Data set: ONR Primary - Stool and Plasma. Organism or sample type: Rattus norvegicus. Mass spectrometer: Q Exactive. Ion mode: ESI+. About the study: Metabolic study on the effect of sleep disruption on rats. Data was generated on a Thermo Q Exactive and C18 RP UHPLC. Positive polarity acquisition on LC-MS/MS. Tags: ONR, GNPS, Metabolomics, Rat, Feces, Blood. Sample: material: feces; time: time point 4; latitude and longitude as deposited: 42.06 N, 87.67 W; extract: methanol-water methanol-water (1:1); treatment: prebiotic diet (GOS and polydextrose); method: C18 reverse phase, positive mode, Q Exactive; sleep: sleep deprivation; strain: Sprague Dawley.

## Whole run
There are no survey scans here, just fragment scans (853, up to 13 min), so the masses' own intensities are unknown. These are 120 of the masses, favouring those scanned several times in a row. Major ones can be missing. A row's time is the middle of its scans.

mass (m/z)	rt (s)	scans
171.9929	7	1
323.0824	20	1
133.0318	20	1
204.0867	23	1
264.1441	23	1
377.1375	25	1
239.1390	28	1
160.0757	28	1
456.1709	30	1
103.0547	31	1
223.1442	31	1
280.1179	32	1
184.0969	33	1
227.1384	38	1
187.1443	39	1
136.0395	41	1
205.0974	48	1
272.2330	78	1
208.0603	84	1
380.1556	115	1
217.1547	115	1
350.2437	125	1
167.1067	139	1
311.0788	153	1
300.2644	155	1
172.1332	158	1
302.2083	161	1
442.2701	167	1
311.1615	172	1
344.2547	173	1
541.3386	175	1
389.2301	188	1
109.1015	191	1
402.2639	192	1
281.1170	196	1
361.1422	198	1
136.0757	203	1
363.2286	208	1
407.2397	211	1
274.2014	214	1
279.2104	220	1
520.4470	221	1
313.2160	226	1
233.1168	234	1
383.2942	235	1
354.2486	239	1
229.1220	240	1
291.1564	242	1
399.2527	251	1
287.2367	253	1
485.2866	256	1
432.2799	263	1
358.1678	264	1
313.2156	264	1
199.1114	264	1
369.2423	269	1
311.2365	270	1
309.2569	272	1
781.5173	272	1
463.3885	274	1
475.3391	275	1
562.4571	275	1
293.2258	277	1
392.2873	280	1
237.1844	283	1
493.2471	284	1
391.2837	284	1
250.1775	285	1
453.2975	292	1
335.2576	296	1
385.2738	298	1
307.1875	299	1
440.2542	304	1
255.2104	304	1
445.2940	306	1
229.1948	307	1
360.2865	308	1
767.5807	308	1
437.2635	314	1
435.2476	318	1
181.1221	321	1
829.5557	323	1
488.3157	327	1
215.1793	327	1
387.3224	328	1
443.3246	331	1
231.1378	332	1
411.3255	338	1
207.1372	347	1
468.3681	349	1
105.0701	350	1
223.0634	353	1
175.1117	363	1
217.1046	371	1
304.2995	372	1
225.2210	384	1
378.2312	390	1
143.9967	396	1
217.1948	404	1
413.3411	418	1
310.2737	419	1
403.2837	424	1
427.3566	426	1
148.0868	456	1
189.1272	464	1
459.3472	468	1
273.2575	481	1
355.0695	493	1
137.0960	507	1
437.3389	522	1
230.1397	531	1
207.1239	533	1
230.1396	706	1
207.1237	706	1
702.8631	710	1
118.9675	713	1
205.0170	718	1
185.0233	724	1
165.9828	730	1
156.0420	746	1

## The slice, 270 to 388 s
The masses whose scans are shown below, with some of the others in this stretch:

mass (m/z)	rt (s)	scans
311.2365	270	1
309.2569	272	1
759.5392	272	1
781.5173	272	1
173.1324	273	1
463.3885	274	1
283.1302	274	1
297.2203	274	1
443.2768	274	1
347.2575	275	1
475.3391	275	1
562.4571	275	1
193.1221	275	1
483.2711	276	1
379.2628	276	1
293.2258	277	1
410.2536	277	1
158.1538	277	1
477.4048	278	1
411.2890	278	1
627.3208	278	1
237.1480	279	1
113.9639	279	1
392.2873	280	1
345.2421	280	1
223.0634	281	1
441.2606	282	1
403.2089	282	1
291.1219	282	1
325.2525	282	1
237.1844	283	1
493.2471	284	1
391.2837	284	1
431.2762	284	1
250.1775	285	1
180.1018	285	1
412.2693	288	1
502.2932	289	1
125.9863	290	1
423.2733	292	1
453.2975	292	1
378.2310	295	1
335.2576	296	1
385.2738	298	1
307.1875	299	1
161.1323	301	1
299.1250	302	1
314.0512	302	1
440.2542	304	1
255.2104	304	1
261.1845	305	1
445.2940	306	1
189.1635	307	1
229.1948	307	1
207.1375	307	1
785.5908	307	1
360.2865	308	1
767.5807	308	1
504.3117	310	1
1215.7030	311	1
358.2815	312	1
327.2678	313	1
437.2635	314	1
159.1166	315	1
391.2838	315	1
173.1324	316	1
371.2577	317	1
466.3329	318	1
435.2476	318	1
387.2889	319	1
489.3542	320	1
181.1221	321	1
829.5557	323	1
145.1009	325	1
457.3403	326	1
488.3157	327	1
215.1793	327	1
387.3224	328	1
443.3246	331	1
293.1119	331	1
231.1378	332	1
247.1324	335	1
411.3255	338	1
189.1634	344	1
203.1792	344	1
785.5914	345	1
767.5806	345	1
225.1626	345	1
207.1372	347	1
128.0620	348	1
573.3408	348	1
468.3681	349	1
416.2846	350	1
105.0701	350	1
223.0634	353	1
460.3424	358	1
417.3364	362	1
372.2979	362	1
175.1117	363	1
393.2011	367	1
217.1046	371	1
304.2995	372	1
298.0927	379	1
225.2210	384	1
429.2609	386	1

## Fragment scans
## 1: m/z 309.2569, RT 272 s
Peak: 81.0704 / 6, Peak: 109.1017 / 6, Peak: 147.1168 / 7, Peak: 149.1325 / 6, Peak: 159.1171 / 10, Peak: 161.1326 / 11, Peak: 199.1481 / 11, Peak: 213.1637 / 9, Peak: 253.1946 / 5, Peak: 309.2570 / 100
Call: Ion formula probably C23H33+. The call may need more than this one scan.
Peak formulas, by exact mass: 309.2570 C23H33+ (precursor); 253.1946 C19H25+ loss of C4H8; 213.1637 C16H21+ loss of C7H12; 199.1481 C15H19+; 161.1326 C12H17+; 159.1171 C12H15+; 149.1325 C11H17+; 147.1168 C11H15+; 109.1017 C8H13+; 81.0704 C6H9+

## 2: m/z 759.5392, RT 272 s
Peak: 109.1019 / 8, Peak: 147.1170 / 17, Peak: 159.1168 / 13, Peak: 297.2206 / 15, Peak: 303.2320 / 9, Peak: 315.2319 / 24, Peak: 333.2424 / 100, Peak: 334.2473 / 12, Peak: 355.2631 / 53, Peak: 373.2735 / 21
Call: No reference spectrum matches. No confident formula. Small ions: 159.1168 C12H15+, 147.1170 C11H15+, 109.1019 C8H13+.

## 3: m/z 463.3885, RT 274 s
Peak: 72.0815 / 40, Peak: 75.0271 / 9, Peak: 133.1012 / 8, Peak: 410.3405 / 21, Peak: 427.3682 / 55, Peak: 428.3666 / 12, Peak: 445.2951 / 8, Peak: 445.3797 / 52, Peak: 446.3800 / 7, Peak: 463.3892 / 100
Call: Likely formula C28H50N2O3 ([M+H]+, ion C28H51N2O3+). Class: Steroids and steroid derivatives.
Peak formulas, by exact mass: 463.3892 C28H51N2O3+ (precursor); 445.3797 C28H49N2O2+ loss of H2O; 427.3682 C28H47N2O+ loss of 2 H2O; 133.1012 C10H13+; 72.0815 C4H10N+

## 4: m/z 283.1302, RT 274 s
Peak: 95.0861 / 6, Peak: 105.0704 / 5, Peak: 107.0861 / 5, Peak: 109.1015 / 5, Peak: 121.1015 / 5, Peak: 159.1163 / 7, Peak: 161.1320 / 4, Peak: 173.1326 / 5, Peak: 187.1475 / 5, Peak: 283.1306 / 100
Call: Ion formula probably C16H20NaO3+. This ion alone may not settle the call.
Peak formulas, by exact mass: 283.1306 C16H20NaO3+ (precursor); 187.1475 C14H19+ loss of C2HNaO3; 173.1326 C13H17+; 161.1320 C12H17+; 159.1163 C12H15+; 121.1015 C9H13+; 109.1015 C8H13+; 107.0861 C8H11+; 105.0704 C8H9+; 95.0861 C7H11+

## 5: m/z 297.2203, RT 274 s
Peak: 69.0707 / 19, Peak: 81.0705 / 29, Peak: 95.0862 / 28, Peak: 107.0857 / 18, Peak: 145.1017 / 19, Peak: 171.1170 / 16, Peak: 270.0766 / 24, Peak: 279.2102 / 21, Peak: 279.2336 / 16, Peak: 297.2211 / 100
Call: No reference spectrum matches. No confident formula. Mass differences fit H2O to 279.2102. Small ions: 171.1170 C13H15+, 145.1017 C11H13+, 107.0857 C8H11+, 95.0862 C7H11+, 81.0705 C6H9+.

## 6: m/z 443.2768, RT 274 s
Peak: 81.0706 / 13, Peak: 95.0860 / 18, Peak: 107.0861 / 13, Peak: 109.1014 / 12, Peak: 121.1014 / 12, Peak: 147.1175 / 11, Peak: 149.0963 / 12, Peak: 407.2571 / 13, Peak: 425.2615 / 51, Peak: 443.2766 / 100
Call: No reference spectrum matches. No confident formula. Mass differences fit 2 H2O to 407.2571. Small ions: 149.0963 C10H13O+, 147.1175 C11H15+, 121.1014 C9H13+, 109.1014 C8H13+, 107.0861 C8H11+, 95.0860 C7H11+, 81.0706 C6H9+.

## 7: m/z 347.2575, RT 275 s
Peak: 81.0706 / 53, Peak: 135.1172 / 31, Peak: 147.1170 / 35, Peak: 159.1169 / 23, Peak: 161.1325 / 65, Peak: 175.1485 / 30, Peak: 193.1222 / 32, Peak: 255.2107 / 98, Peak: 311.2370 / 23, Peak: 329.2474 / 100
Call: Ion formula C22H35O3+; adduct and structure open. Class: Steroids and steroid derivatives.
Chance of each structure: CC1C(=O)OC2CC3C4CCC5CC(O)CCC5(C)C4CCC3(C)C21 as [M+H]+, p=0.13; Dinordeoxycholic acid, CC(C(=O)O)C1CCC2C3CCC4CC(O)CCC4(C)C3CC(O)C12C as [M+H-H2O]+, p=0.06; Bis-nor-chenodeoxycholic-acid, CC(C(=O)O)C1CCC2C3C(O)CC4CC(O)CCC4(C)C3CCC12C as [M+H-H2O]+, p=0.04; not listed, p=0.77
Peak formulas, by exact mass: 329.2474 C22H33O2+ loss of H2O; 311.2370 C22H31O+ loss of 2 H2O; 255.2107 C19H27+ loss of C3H8O3; 193.1222 C12H17O2+; 175.1485 C13H19+; 161.1325 C12H17+; 159.1169 C12H15+; 147.1170 C11H15+; 135.1172 C10H15+; 81.0706 C6H9+

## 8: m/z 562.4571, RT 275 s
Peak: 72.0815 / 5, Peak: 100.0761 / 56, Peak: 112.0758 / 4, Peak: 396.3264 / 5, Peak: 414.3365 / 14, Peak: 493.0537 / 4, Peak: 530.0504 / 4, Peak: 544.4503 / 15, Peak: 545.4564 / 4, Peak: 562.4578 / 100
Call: Likely formula C33H59N3O4 ([M+H]+, ion C33H60N3O4+). Class: Steroids and steroid derivatives.
Peak formulas, by exact mass: 562.4578 C33H60N3O4+ (precursor); 544.4503 C33H58N3O3+ loss of H2O; 414.3365 C27H44NO2+; 112.0758 C6H10NO+; 100.0761 C5H10NO+; 72.0815 C4H10N+

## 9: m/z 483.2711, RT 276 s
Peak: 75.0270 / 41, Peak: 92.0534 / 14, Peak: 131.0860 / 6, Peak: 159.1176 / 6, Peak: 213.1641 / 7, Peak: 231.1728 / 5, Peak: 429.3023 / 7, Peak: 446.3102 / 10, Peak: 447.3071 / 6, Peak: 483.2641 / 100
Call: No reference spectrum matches. No confident formula. Small ions: 159.1176 C12H15+, 131.0860 C10H11+.

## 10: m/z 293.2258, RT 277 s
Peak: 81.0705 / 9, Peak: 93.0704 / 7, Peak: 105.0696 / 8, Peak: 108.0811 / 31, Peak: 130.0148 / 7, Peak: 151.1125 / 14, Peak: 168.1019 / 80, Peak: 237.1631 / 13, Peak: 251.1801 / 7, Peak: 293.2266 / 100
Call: Ion formula probably C22H29+. This ion alone may not settle the call. Some main peaks are unassigned, so the spectrum may be mixed.

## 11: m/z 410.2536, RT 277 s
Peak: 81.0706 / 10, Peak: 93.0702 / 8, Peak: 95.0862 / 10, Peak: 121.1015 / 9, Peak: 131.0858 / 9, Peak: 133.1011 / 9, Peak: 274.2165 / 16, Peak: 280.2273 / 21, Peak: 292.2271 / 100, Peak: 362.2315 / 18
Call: Ion formula probably C22H36NO6+.
Peak formulas, by exact mass: 292.2271 C18H30NO2+; 280.2273 C17H30NO2+; 274.2165 C18H28NO+; 133.1011 C10H13+; 131.0858 C10H11+; 121.1015 C9H13+; 95.0862 C7H11+; 93.0702 C7H9+; 81.0706 C6H9+

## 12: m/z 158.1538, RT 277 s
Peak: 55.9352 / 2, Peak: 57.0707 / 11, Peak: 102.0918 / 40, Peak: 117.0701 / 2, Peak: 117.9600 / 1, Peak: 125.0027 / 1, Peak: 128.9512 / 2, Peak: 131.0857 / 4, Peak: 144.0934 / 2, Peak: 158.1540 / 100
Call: Likely formula C9H19NO ([M+H]+, ion C9H20NO+). This scan alone may not settle the call.
Peak formulas, by exact mass: 158.1540 C9H20NO+ (precursor); 102.0918 C5H12NO+ loss of C4H8; 57.0707 C4H9+

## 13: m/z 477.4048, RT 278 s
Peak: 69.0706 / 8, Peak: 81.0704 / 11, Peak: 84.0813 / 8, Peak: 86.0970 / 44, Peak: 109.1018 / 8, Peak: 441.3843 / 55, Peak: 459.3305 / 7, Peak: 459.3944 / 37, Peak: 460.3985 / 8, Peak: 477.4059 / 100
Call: Likely formula C29H52N2O3 ([M+H]+, ion C29H53N2O3+). Class: Steroids and steroid derivatives.
Chance of each structure for C29H52N2O3 [M+H]+: CC(CCC(=O)NCCCCCN)C1CCC2C3CC(O)C4CC(O)CCC4(C)C3CCC12C (in silico), p=0.10; CC(CCC(=O)NCCCN(C)C)C1CCC2C3CCC4CC(O)CCC4(C)C3CC(O)C12C, p=0.05; not listed, p=0.85
Peak formulas, by exact mass: 477.4059 C29H53N2O3+ (precursor); 459.3944 C29H51N2O2+ loss of H2O; 441.3843 C29H49N2O+ loss of 2 H2O; 109.1018 C8H13+; 86.0970 C5H12N+; 84.0813 C5H10N+; 81.0704 C6H9+; 69.0706 C5H9+

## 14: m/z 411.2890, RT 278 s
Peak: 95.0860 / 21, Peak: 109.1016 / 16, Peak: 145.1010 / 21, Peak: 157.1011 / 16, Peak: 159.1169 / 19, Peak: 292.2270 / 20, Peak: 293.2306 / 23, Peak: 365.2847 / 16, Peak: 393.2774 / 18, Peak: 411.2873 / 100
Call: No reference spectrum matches. No confident formula. Mass differences fit CH2O2 to 365.2847. Small ions: 159.1169 C12H15+, 157.1011 C12H13+, 145.1010 C11H13+, 109.1016 C8H13+, 95.0860 C7H11+.

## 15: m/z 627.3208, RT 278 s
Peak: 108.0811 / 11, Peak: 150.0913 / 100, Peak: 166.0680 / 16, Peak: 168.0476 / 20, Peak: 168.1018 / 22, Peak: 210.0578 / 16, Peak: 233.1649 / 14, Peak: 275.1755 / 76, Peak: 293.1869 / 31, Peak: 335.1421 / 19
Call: Ion formula probably C33H47N4O6S+.
Peak formulas, by exact mass: 293.1869 C16H25N2O3+; 275.1755 C16H23N2O2+; 233.1649 C14H21N2O+; 168.1018 C9H14NO2+; 168.0476 C8H10NOS+; 166.0680 C9H12NS+; 150.0913 C9H12NO+; 108.0811 C7H10N+

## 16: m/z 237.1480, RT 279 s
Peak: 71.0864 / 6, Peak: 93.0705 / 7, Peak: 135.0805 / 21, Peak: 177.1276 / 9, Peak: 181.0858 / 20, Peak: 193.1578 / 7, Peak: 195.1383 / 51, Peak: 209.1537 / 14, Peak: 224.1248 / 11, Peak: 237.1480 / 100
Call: Ion formula C14H21O3+; adduct and structure open.
Chance of each structure for C14H22O4 [M+H-H2O]+: CCCCCc1oc(C(O)CC(=O)O)c(C)c1C (in silico), p=0.13; CCCCCc1oc(CCC(=O)O)c(CO)c1C (in silico), p=0.03; not listed, p=0.84
Peak formulas, by exact mass: 237.1480 C14H21O3+ (precursor); 209.1537 C13H21O2+ loss of CO; 195.1383 C12H19O2+ loss of C2H2O; 181.0858 C10H13O3+ loss of C4H8; 177.1276 C12H17O+ loss of C2H4O2; 135.0805 C9H11O+; 93.0705 C7H9+; 71.0864 C5H11+

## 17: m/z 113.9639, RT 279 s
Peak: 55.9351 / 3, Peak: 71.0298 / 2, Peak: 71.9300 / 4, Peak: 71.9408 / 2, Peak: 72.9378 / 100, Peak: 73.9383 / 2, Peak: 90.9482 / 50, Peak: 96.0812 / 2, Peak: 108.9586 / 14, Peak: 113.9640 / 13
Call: Probably not a sample metabolite as such: iron adduct ion, FeC2H4NO+.

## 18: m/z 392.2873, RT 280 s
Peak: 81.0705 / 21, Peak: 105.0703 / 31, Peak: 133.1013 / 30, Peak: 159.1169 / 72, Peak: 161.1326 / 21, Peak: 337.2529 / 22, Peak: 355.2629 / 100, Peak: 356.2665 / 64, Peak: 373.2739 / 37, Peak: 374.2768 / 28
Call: Likely formula C24H38O4 ([M+H]+, ion C24H39O4+). Class: Steroids and steroid derivatives. The selected precursor is its M+1 isotope peak.

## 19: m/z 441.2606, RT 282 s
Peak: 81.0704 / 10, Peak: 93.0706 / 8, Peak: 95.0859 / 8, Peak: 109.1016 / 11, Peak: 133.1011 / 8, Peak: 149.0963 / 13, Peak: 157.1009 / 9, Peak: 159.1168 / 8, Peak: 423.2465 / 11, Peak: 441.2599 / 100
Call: Ion formula probably C25H38NaO5+.
Peak formulas, by exact mass: 441.2599 C25H38NaO5+ (precursor); 159.1168 C12H15+; 157.1009 C12H13+; 149.0963 C10H13O+; 133.1011 C10H13+; 109.1016 C8H13+; 95.0859 C7H11+; 93.0706 C7H9+; 81.0704 C6H9+

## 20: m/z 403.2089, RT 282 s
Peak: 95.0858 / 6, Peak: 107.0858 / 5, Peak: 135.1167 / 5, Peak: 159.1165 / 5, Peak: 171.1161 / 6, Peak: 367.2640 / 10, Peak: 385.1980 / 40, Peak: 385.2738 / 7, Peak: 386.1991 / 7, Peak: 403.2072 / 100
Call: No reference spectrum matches. Ranked ion formulas (unconfirmed): C21H32NaO6+ 0.19. Small ions: 135.1167 C10H15+, 107.0858 C8H11+, 95.0858 C7H11+.

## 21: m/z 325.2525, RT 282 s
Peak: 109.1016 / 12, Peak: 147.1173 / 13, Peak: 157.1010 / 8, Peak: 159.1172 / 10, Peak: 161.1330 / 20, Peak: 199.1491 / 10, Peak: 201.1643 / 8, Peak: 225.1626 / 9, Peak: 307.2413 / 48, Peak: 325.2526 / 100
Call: Ion formula C23H33O+; adduct and structure open.
Chance of each structure: CC12CCC(O)CC1=CCC1C2CCC2(C)C1CC1CCCC(=O)C12 as [M+H-H2O]+, p=0.06; CC12CCC(O)CC1CCC1C2CCC23CC4CC4C(=O)C2CCC13 as [M+H-H2O]+, p=0.05; CC12CCC3C(C(=O)CC4CC(O)CCC43C)C1CCC2CCCC=O as [M+H-2H2O]+, p=0.03; not listed, p=0.86
Peak formulas, by exact mass: 325.2526 C23H33O+ (precursor); 201.1643 C15H21+; 199.1491 C15H19+; 161.1330 C12H17+; 159.1172 C12H15+; 157.1010 C12H13+; 147.1173 C11H15+; 109.1016 C8H13+

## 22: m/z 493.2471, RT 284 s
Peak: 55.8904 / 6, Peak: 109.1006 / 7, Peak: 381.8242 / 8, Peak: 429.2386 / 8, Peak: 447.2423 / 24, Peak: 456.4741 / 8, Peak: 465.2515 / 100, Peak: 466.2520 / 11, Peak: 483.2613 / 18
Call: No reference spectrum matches. Ranked ion formulas (unconfirmed): C26H38ClN2O5+ 0.08. Mass differences fit CH2O2 to 447.2423.

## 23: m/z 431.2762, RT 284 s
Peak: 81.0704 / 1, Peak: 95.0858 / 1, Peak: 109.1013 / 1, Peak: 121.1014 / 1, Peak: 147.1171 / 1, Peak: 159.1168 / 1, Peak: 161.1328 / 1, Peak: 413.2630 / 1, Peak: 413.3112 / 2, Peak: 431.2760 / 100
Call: Likely formula C24H40O5 ([M+Na]+, ion C24H40NaO5+). Class: Steroids and steroid derivatives.
Peak formulas, by exact mass: 431.2760 C24H40NaO5+ (precursor); 161.1328 C12H17+; 159.1168 C12H15+; 147.1171 C11H15+; 121.1014 C9H13+; 109.1013 C8H13+; 95.0858 C7H11+; 81.0704 C6H9+

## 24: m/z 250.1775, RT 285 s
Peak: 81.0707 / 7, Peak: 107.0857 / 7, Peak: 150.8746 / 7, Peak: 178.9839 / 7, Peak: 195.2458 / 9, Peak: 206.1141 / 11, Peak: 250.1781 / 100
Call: Ion formula C13H25NNaO2+; adduct and structure open. This ion alone may not settle the call.

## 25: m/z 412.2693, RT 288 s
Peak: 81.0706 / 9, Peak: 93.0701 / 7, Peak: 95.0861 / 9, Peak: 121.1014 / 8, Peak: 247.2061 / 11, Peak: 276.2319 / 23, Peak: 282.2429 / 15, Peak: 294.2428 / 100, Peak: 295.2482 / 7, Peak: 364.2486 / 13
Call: Ion formula C22H38NO6+; adduct and structure open.
Peak formulas, by exact mass: 364.2486 C21H34NO4+ loss of CH4O2; 294.2428 C18H32NO2+; 282.2429 C17H32NO2+; 276.2319 C18H30NO+; 247.2061 C17H27O+; 121.1014 C9H13+; 95.0861 C7H11+; 93.0701 C7H9+; 81.0706 C6H9+

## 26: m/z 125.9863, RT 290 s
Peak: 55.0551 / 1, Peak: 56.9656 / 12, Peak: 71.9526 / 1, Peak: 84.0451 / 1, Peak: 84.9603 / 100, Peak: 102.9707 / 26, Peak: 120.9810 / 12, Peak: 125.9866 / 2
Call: Probably not a sample metabolite as such: calcium adduct ion, CaC3H4NO2+.

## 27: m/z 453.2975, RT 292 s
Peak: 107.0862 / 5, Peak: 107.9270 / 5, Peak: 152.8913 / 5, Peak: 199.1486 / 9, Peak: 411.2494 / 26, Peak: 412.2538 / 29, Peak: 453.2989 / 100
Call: Ion formula probably C27H42NaO4+. This scan alone may not settle the call.

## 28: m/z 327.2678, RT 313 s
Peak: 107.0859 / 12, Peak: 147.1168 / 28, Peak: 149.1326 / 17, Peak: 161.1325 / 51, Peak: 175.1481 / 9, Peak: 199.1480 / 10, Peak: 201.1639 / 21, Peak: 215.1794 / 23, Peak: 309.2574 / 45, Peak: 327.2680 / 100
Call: Ion formula C23H35O+; adduct and structure open. Class: Steroids and steroid derivatives.
Chance of each structure for C23H34O [M+H]+: C=C1C=CCC23CCC4C(CCC5CC(O)CCC54C)C2CCC13, p=0.07; C#CC(C)C1CCC2C3CC=C4CC(O)CCC4(C)C3CCC12C, p=0.06; CC1CC(O)CC2CCC3=C4CCC5CCCCC5C4=CCC3C12, p=0.03; not listed, p=0.84
Peak formulas, by exact mass: 327.2680 C23H35O+ (precursor); 309.2574 C23H33+ loss of H2O; 215.1794 C16H23+; 201.1639 C15H21+; 199.1480 C15H19+; 175.1481 C13H19+; 161.1325 C12H17+; 149.1326 C11H17+; 147.1168 C11H15+; 107.0859 C8H11+

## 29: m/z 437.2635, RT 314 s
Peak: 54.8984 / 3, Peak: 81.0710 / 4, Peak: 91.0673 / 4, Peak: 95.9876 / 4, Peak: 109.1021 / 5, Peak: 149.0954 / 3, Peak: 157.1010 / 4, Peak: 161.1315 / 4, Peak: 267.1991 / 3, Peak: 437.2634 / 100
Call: Ion formula probably C23H37N2O6+. This scan alone may not settle the call.

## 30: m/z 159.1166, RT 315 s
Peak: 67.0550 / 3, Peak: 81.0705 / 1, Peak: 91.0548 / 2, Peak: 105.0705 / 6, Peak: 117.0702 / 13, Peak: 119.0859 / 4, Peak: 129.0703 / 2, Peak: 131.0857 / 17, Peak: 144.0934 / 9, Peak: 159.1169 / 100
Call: Ion formula C12H15+; adduct and structure open.
Peak formulas, by exact mass: 159.1169 C12H15+ (precursor); 144.0934 C11H12+•; 131.0857 C10H11+ loss of C2H4; 129.0703 C10H9+ loss of C2H6; 119.0859 C9H11+ loss of C3H4; 117.0702 C9H9+ loss of C3H6; 105.0705 C8H9+ loss of C4H6; 91.0548 C7H7+ loss of C5H8; 81.0705 C6H9+ loss of C6H6; 67.0550 C5H7+ loss of C7H8

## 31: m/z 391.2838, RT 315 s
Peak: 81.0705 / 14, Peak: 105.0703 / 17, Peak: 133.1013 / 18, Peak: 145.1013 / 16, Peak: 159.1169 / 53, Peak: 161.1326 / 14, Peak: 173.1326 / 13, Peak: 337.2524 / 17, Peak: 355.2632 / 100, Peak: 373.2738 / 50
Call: Likely formula C24H38O4 ([M+H]+, ion C24H39O4+). Class: Steroids and steroid derivatives.
Chance of each structure for C24H38O4 [M+H]+: CC(CCC(=O)O)C1CCC2C3CC(=O)C4CC(O)CCC4(C)C3CCC12C, p=0.09; 3beta,7beta-Dihydroxychol-5-en-24-oic Acid, CC(CCC(=O)O)C1CCC2C3C(O)C=C4CC(O)CCC4(C)C3CCC12C, p=0.05; not listed, p=0.86
Peak formulas, by exact mass: 373.2738 C24H37O3+ loss of H2O; 355.2632 C24H35O2+ loss of 2 H2O; 337.2524 C24H33O+ loss of 3 H2O; 173.1326 C13H17+; 161.1326 C12H17+; 159.1169 C12H15+; 145.1013 C11H13+; 133.1013 C10H13+; 105.0703 C8H9+; 81.0705 C6H9+

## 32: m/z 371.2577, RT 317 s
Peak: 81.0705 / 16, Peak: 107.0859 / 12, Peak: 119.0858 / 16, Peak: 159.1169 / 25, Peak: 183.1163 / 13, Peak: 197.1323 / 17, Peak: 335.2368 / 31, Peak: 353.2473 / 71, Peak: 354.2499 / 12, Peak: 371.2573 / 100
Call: Ion formula C24H35O3+; adduct and structure open. Class: Steroids and steroid derivatives.
Peak formulas, by exact mass: 371.2573 C24H35O3+ (precursor); 353.2473 C24H33O2+ loss of H2O; 335.2368 C24H31O+ loss of 2 H2O; 197.1323 C15H17+; 183.1163 C14H15+; 159.1169 C12H15+; 119.0858 C9H11+; 107.0859 C8H11+; 81.0705 C6H9+

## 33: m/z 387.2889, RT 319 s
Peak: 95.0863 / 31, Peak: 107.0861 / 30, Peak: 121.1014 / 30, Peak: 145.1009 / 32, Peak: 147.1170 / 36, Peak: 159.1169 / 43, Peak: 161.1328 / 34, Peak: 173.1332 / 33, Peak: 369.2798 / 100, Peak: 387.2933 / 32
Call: Ion formula C25H39O3+; adduct and structure open. Class: Steroids and steroid derivatives.
Peak formulas, by exact mass: 387.2933 C25H39O3+ (precursor); 369.2798 C25H37O2+ loss of H2O; 173.1332 C13H17+; 161.1328 C12H17+; 159.1169 C12H15+; 147.1170 C11H15+; 145.1009 C11H13+; 121.1014 C9H13+; 107.0861 C8H11+; 95.0863 C7H11+

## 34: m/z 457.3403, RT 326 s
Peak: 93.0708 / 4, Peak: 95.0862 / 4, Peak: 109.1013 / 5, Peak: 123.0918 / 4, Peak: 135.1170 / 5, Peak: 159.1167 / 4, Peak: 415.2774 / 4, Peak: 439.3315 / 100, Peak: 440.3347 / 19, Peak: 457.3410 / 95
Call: Likely formula C28H44N2O3 ([M+H]+, ion C28H45N2O3+).
Peak formulas, by exact mass: 457.3410 C28H45N2O3+ (precursor); 439.3315 C28H43N2O2+ loss of H2O; 159.1167 C12H15+; 135.1170 C10H15+; 109.1013 C8H13+

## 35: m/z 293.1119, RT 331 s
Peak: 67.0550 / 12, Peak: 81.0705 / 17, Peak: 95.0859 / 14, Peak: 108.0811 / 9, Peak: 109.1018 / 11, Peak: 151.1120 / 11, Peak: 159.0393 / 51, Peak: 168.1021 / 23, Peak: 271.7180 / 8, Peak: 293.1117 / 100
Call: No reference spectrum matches. No confident formula. Small ions: 151.1120 C10H15O+, 109.1018 C8H13+, 108.0811 C7H10N+, 95.0859 C7H11+, 81.0705 C6H9+.

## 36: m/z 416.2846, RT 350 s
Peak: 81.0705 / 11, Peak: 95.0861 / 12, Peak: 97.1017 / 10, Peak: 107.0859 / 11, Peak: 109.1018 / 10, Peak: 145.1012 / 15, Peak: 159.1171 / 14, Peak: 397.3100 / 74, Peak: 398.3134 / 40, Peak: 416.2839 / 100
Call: Ion formula C24H40NaO4+; adduct and structure open. Class: Steroids and steroid derivatives. The selected precursor is its M+1 isotope peak.

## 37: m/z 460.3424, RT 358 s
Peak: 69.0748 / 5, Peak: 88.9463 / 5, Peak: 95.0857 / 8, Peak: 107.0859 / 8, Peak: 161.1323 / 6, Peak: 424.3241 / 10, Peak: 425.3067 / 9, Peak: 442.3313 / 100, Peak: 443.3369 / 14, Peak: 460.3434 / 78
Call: Likely formula C28H45NO4 ([M+H]+, ion C28H46NO4+).
Peak formulas, by exact mass: 460.3434 C28H46NO4+ (precursor); 442.3313 C28H44NO3+ loss of H2O; 425.3067 C28H41O3+ loss of H2O + NH3; 161.1323 C12H17+; 107.0859 C8H11+; 95.0857 C7H11+

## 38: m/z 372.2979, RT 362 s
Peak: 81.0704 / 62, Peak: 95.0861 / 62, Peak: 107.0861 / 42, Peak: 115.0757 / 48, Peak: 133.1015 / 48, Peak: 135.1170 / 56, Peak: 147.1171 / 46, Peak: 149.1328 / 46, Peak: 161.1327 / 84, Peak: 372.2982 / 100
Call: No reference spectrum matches. No confident formula. Small ions: 161.1327 C12H17+, 149.1328 C11H17+, 147.1171 C11H15+, 135.1170 C10H15+, 133.1015 C10H13+, 115.0757 C6H11O2+, 107.0861 C8H11+, 95.0861 C7H11+, 81.0704 C6H9+.

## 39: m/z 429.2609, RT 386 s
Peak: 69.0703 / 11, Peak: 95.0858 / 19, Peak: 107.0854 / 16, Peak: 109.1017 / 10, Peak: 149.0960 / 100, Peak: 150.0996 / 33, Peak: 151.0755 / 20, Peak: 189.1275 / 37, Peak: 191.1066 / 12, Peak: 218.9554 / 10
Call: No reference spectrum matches. No confident formula. Small ions: 109.1017 C8H13+, 107.0854 C8H11+, 95.0858 C7H11+, 69.0703 C5H9+.

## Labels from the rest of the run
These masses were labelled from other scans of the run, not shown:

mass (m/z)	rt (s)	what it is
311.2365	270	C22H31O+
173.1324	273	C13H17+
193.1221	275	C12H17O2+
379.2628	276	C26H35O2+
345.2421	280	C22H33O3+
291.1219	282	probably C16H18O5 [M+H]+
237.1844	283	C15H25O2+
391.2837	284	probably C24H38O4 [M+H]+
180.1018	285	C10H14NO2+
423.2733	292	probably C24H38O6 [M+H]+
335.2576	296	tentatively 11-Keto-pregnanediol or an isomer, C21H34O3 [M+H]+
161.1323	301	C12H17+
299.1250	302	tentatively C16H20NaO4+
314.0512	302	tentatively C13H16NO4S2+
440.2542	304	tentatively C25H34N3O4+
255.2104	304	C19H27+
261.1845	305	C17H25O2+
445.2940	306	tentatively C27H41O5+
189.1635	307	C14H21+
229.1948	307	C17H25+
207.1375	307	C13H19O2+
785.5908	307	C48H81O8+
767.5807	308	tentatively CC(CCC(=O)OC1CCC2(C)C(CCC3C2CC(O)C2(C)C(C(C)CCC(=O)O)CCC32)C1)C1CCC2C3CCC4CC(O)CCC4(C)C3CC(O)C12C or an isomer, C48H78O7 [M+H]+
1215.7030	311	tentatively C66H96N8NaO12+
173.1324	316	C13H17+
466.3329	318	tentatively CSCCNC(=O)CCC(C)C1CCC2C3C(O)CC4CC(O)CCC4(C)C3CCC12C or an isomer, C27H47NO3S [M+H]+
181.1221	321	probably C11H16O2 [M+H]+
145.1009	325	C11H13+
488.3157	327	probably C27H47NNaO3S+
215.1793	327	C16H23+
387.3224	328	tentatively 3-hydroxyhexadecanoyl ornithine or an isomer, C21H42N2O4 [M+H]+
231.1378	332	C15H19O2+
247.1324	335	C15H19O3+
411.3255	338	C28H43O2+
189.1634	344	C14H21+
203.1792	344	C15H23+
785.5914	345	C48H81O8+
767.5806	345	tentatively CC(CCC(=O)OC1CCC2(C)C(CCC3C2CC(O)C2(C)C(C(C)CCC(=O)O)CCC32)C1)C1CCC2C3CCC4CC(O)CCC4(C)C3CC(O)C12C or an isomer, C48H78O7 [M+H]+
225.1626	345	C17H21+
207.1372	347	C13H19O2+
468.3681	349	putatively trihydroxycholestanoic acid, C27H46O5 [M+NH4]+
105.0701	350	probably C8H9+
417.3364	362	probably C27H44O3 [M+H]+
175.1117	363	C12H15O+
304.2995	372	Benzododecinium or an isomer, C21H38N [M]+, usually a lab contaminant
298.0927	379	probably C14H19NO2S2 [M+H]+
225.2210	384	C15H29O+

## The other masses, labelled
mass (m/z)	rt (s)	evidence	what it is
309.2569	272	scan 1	tentatively C23H33+
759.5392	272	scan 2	not assigned
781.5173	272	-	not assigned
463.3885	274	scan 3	probably C28H50N2O3 [M+H]+
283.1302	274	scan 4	tentatively C16H20NaO3+
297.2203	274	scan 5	not assigned
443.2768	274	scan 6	not assigned
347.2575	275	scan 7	C22H35O3+
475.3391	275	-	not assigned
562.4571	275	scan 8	probably C33H59N3O4 [M+H]+
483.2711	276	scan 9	not assigned
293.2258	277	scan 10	tentatively C22H29+ (the spectrum may be mixed)
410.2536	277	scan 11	tentatively C22H36NO6+
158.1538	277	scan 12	probably C9H19NO [M+H]+
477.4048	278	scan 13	probably C29H52N2O3 [M+H]+
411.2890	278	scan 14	not assigned
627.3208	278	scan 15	tentatively C33H47N4O6S+
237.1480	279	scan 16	C14H21O3+
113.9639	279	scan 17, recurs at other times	probably an iron adduct ion (perhaps background, or a peak's tail)
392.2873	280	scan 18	perhaps an isotope peak of C24H39O4+
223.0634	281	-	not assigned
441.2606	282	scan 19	tentatively C25H38NaO5+
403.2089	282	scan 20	not assigned
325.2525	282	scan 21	C23H33O+
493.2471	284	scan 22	not assigned
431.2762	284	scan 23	probably C24H40O5 [M+Na]+
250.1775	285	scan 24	probably C13H25NNaO2+
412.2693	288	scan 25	C22H38NO6+
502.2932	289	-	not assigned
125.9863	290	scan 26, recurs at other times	probably a calcium adduct ion (perhaps background, or a peak's tail)
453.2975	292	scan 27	tentatively C27H42NaO4+
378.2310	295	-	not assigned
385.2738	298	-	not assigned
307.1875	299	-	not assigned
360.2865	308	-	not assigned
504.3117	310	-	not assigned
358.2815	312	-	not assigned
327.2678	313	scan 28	C23H35O+
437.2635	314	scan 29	tentatively C23H37N2O6+
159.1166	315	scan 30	C12H15+
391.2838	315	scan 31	probably C24H38O4 [M+H]+
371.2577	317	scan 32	C24H35O3+
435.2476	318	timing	probably [M+2Na-H]+ of the molecule that gives 391.2838 (C24H38O4)
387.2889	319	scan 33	C25H39O3+
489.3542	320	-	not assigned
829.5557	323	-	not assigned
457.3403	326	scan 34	probably C28H44N2O3 [M+H]+
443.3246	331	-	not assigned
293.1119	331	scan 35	not assigned
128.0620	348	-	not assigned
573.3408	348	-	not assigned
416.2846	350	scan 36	perhaps an isotope peak of C24H40NaO4+
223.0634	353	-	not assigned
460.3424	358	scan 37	probably C28H45NO4 [M+H]+
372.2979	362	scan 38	not assigned
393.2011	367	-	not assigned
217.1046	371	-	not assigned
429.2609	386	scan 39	not assigned

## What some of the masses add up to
- At 315 s, 2 masses probably come from one molecule, C24H38O4: 391.2838 [M+H]+ and 435.2476 [M+2Na-H]+.